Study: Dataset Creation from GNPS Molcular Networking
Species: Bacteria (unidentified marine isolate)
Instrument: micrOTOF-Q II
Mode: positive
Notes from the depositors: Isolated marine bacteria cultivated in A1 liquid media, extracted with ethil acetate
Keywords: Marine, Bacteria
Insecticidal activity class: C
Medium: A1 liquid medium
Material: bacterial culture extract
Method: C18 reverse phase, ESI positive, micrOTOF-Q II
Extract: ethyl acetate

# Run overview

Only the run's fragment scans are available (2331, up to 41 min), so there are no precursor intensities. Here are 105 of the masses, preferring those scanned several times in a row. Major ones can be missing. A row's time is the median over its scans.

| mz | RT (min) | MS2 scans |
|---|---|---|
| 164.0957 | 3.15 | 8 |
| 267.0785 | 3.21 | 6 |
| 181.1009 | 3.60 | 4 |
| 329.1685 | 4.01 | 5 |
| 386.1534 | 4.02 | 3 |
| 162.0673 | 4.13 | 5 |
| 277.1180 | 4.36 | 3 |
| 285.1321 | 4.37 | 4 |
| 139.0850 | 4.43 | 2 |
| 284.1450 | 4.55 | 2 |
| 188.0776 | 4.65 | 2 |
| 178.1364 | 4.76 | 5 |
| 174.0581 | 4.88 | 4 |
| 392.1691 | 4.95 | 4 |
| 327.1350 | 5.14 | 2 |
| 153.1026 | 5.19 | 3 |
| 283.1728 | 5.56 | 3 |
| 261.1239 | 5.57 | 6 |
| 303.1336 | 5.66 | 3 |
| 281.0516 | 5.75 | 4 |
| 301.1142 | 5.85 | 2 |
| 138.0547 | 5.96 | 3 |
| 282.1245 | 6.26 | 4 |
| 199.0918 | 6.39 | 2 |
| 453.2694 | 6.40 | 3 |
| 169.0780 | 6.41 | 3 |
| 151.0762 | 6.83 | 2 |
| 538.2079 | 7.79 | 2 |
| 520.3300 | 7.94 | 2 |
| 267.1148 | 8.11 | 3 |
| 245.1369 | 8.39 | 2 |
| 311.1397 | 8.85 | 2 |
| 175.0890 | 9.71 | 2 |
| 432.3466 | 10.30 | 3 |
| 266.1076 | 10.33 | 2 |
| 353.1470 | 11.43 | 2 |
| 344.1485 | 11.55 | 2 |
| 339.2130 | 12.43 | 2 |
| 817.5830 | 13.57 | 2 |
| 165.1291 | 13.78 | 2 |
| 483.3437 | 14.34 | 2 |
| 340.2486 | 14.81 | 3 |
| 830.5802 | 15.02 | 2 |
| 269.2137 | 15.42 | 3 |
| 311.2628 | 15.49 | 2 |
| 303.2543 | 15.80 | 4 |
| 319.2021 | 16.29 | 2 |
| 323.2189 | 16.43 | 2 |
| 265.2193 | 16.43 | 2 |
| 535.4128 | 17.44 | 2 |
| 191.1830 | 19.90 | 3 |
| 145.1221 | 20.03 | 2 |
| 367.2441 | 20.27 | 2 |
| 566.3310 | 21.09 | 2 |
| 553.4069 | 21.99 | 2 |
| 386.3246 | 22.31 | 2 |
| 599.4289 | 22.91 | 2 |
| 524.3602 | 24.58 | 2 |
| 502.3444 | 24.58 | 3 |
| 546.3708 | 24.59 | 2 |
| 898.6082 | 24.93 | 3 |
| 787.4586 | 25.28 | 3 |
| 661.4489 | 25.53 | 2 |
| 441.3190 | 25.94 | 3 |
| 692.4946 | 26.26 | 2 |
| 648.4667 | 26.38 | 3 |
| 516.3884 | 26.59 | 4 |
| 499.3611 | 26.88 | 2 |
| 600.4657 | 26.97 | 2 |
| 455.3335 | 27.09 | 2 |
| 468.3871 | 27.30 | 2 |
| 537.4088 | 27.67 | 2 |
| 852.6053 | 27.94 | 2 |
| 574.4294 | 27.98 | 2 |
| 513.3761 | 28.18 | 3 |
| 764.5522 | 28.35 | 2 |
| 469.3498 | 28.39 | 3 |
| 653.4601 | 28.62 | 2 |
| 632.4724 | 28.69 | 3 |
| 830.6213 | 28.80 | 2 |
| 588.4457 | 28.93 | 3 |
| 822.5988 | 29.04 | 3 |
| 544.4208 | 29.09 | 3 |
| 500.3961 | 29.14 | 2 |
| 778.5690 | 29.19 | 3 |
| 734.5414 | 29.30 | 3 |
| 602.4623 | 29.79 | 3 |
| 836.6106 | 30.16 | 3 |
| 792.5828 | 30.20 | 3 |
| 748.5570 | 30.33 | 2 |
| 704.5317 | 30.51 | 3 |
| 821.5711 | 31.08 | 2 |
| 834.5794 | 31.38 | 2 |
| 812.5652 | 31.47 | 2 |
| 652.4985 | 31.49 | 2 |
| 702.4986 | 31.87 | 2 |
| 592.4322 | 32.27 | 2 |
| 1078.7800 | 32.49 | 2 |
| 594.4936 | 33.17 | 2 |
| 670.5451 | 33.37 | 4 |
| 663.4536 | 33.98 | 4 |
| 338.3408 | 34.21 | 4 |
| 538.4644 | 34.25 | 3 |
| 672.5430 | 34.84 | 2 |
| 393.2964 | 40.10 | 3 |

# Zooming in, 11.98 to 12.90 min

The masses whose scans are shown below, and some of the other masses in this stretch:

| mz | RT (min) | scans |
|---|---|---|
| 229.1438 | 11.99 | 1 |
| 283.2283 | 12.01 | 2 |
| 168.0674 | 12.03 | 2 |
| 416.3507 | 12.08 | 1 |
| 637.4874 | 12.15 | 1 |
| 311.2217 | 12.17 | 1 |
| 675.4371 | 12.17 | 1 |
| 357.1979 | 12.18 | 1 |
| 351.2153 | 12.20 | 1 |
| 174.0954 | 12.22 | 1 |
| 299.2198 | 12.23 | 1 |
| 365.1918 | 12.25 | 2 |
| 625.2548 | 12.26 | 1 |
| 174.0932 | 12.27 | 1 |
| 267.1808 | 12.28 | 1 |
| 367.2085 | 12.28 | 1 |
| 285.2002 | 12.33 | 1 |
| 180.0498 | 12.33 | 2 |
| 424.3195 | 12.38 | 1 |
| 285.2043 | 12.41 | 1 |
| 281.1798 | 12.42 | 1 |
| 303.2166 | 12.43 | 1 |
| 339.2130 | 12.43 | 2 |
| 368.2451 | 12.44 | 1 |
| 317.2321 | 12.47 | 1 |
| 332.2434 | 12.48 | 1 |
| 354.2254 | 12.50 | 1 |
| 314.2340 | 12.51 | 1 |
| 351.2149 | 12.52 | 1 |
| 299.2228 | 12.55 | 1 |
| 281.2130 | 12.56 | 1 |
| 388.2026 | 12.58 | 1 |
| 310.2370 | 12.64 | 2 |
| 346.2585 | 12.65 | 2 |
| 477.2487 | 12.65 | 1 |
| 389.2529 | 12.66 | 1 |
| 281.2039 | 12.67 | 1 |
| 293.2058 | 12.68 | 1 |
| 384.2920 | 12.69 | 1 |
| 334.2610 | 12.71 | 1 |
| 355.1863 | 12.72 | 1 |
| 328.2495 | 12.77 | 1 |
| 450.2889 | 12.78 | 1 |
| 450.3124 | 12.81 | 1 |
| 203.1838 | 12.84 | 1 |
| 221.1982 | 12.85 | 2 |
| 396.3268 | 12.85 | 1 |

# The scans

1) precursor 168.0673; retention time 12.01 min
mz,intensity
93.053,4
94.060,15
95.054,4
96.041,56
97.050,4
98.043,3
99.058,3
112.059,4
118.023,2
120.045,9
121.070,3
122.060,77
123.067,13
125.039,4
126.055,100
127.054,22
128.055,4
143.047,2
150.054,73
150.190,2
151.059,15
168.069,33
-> Ion formula probably C8H10NO3+.
Peak assignments: 120.045 C7H6NO+ (loss of CH4O2); 122.060 C7H8NO+ (loss of CH2O2); 126.055 C6H8NO2+ (loss of C2H2O); 150.054 C8H8NO2+ (loss of H2O)

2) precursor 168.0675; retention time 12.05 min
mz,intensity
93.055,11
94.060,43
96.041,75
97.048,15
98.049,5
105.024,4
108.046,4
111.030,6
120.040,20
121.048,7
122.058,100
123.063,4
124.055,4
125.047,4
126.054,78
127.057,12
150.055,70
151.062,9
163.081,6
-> Ion formula probably C8H10NO3+.
Peak assignments: 122.058 C7H8NO+ (loss of CH2O2); 126.054 C6H8NO2+ (loss of C2H2O); 150.055 C8H8NO2+ (loss of H2O)

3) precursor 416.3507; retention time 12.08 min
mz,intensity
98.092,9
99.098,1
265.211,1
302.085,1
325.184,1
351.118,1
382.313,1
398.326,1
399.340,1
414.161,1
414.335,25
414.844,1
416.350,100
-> Composition C27H46NO2+; not identified further.

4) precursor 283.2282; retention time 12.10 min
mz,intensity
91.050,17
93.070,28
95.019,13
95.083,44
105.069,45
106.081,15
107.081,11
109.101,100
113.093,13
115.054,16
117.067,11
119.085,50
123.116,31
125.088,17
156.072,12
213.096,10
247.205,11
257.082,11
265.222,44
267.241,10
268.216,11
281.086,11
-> Ion formula probably C17H31O3+.
Peak assignments: 93.070 C7H9+ (loss of C10H22O3); 95.083 C7H11+ (loss of C10H20O3); 105.069 C8H9+; 109.101 C8H13+ (loss of C9H18O3); 115.054 C9H7+; 119.085 C9H11+; 123.116 C9H15+ (loss of C8H16O3); 247.205 C17H27O+ (loss of 2 H2O)

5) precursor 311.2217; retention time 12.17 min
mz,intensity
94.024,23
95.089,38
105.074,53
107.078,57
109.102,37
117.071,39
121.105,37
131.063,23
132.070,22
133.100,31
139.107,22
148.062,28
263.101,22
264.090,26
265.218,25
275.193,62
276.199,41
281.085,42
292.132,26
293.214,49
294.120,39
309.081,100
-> Ion formula probably C18H31O4+. Some main peaks are unassigned, so the spectrum may be mixed.

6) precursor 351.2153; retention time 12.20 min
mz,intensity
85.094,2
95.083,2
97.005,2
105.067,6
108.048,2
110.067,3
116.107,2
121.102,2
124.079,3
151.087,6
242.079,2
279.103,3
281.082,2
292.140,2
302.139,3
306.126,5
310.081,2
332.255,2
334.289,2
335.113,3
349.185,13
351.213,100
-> Mass differences fit C3H9N to 292.140. Fragments with one fitting formula: 121.102 C9H13+.

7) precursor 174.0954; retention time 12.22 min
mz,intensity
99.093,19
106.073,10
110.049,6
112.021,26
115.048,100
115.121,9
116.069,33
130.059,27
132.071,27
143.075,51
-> Fragments with one fitting formula: 115.048 C4H7N2O2+, 99.093 C5H11N2+.

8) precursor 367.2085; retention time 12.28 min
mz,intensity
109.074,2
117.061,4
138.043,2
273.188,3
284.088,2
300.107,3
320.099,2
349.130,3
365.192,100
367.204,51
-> Ion formula probably C18H32NaO6+.

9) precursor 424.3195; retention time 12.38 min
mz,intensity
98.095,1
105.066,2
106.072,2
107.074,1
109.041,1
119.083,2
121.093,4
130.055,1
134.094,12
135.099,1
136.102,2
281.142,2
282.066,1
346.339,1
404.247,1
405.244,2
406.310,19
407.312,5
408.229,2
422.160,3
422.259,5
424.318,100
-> Mass differences fit H2O to 406.310. Fragments with one fitting formula: 98.095 C6H12N+.

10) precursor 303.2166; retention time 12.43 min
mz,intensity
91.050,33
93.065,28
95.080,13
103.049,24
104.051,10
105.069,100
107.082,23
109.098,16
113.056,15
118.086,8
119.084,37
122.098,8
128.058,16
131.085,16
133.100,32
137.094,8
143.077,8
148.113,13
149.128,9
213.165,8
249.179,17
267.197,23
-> Fragments with one fitting formula: 122.098 C8H12N+.

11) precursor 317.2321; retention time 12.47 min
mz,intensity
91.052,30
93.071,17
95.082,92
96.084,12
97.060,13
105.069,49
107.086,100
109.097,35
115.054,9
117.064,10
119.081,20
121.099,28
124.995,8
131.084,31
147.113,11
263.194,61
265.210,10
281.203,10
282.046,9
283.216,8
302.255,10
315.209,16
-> Fragments with one fitting formula: 107.086 C8H11+, 93.071 C7H9+.

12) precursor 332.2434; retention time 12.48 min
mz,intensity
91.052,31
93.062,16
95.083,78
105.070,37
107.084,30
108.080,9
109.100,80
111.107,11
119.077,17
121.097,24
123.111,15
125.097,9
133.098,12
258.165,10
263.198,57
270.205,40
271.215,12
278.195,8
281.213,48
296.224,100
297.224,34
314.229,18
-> Ion formula probably C17H34NO5+.

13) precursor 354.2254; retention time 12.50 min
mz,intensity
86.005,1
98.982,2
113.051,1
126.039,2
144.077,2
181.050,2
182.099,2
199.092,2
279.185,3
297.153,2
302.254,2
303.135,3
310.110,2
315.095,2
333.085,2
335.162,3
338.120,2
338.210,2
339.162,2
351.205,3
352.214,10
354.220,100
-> Ranked ion formulas (unconfirmed): C19H32NO5+, score 0.10.

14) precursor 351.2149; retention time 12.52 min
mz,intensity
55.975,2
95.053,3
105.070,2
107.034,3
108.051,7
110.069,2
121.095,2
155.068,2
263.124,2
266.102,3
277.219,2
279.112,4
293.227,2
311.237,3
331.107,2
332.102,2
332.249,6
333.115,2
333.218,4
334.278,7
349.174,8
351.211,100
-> Ion formula probably C18H32NaO5+. Another ion of the same compound would help confirm this.

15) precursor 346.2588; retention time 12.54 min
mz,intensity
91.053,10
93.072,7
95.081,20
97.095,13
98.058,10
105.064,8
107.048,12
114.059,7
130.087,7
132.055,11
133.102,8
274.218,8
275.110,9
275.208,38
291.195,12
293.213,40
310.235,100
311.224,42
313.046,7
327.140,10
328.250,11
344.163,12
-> Ion formula probably C18H36NO5+.
Peak assignments: 91.053 C7H7+; 98.058 C5H8NO+; 107.048 C7H7O+; 130.087 C6H12NO2+; 133.102 C10H13+; 274.218 C18H28NO+; 293.213 C18H29O3+ (loss of 2 H2O + NH3); 310.235 C18H32NO3+ (loss of 2 H2O); 311.224 C18H31O4+ (loss of H2O + NH3); 328.250 C18H34NO4+ (loss of H2O)

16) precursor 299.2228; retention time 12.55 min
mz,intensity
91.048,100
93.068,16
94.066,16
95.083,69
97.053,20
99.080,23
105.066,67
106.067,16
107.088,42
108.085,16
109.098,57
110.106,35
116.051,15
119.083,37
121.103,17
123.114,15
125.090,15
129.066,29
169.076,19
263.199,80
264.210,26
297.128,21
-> Ion formula probably C17H31O4+. Some main peaks are unassigned, so the spectrum may be mixed.

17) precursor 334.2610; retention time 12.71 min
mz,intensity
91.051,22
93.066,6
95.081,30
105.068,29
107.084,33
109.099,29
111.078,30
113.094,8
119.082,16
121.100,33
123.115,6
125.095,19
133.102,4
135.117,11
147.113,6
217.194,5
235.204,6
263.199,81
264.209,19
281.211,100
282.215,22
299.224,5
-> Ranked ion formulas (unconfirmed): C17H36NO5+, score 0.16. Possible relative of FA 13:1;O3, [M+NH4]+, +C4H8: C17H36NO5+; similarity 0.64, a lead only.

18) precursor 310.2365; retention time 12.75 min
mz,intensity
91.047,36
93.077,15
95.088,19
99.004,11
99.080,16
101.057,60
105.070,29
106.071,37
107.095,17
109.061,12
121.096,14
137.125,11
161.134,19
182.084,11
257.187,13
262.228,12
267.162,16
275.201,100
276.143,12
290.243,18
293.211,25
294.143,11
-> Ion formula probably C18H32NO3+. Some main peaks are unassigned, so the spectrum may be mixed.

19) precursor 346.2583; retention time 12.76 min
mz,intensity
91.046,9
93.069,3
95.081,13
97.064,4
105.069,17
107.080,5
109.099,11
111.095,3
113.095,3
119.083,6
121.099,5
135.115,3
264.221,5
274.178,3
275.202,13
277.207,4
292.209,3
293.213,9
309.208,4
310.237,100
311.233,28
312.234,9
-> Ion formula probably C18H36NO5+.
Peak assignments: 105.069 C8H9+; 109.099 C8H13+; 119.083 C9H11+; 121.099 C9H13+; 275.202 C18H27O2+; 310.237 C18H32NO3+ (loss of 2 H2O)

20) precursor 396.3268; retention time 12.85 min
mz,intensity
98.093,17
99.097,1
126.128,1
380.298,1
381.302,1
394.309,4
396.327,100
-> Composition C27H42NO+; not identified further.

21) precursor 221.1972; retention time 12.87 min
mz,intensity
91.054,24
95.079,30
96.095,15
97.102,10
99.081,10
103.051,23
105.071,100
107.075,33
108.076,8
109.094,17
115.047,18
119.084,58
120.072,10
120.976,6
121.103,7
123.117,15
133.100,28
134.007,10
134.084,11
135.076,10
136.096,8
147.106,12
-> No confident match or formula.

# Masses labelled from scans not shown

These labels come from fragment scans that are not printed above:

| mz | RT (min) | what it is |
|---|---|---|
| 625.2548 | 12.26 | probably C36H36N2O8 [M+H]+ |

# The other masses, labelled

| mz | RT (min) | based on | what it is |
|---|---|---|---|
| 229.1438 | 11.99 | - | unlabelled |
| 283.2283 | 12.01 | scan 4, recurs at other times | tentatively C17H31O3+ (perhaps background, or a peak's tail) |
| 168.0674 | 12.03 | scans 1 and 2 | tentatively C8H10NO3+ |
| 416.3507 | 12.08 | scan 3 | probably C27H46NO2+ |
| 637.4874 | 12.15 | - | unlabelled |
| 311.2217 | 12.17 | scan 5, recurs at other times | tentatively C18H31O4+ (the spectrum may be mixed) (perhaps background, or a peak's tail) |
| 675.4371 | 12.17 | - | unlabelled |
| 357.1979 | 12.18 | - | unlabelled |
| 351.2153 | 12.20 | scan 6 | unlabelled |
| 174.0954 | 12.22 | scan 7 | unlabelled |
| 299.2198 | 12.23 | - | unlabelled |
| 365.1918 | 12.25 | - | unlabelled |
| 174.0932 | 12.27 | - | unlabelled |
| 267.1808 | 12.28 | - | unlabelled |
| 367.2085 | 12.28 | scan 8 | tentatively C18H32NaO6+ |
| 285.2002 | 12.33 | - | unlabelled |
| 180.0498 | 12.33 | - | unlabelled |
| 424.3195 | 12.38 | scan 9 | unlabelled |
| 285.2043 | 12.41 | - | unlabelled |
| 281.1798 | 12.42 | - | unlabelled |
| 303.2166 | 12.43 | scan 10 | unlabelled |
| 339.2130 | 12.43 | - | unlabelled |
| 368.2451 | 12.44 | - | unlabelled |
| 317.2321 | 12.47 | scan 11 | unlabelled |
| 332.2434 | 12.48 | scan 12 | tentatively C17H34NO5+ |
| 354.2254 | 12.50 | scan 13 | unlabelled |
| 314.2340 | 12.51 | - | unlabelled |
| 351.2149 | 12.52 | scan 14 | tentatively C18H32NaO5+ |
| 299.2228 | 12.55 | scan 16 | tentatively C17H31O4+ (the spectrum may be mixed) |
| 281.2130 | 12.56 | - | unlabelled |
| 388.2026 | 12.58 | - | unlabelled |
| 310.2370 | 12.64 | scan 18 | tentatively C18H32NO3+ (the spectrum may be mixed) |
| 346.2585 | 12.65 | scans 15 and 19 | tentatively C18H36NO5+ |
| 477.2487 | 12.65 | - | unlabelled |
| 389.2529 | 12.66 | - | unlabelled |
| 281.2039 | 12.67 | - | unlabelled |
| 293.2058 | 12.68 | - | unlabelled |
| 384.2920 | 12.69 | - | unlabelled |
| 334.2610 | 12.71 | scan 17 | unlabelled |
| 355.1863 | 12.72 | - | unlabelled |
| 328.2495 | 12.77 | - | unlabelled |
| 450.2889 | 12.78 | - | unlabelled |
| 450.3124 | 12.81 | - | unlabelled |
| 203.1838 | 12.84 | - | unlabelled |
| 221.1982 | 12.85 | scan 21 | unlabelled |
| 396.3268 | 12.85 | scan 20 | probably C27H42NO+ |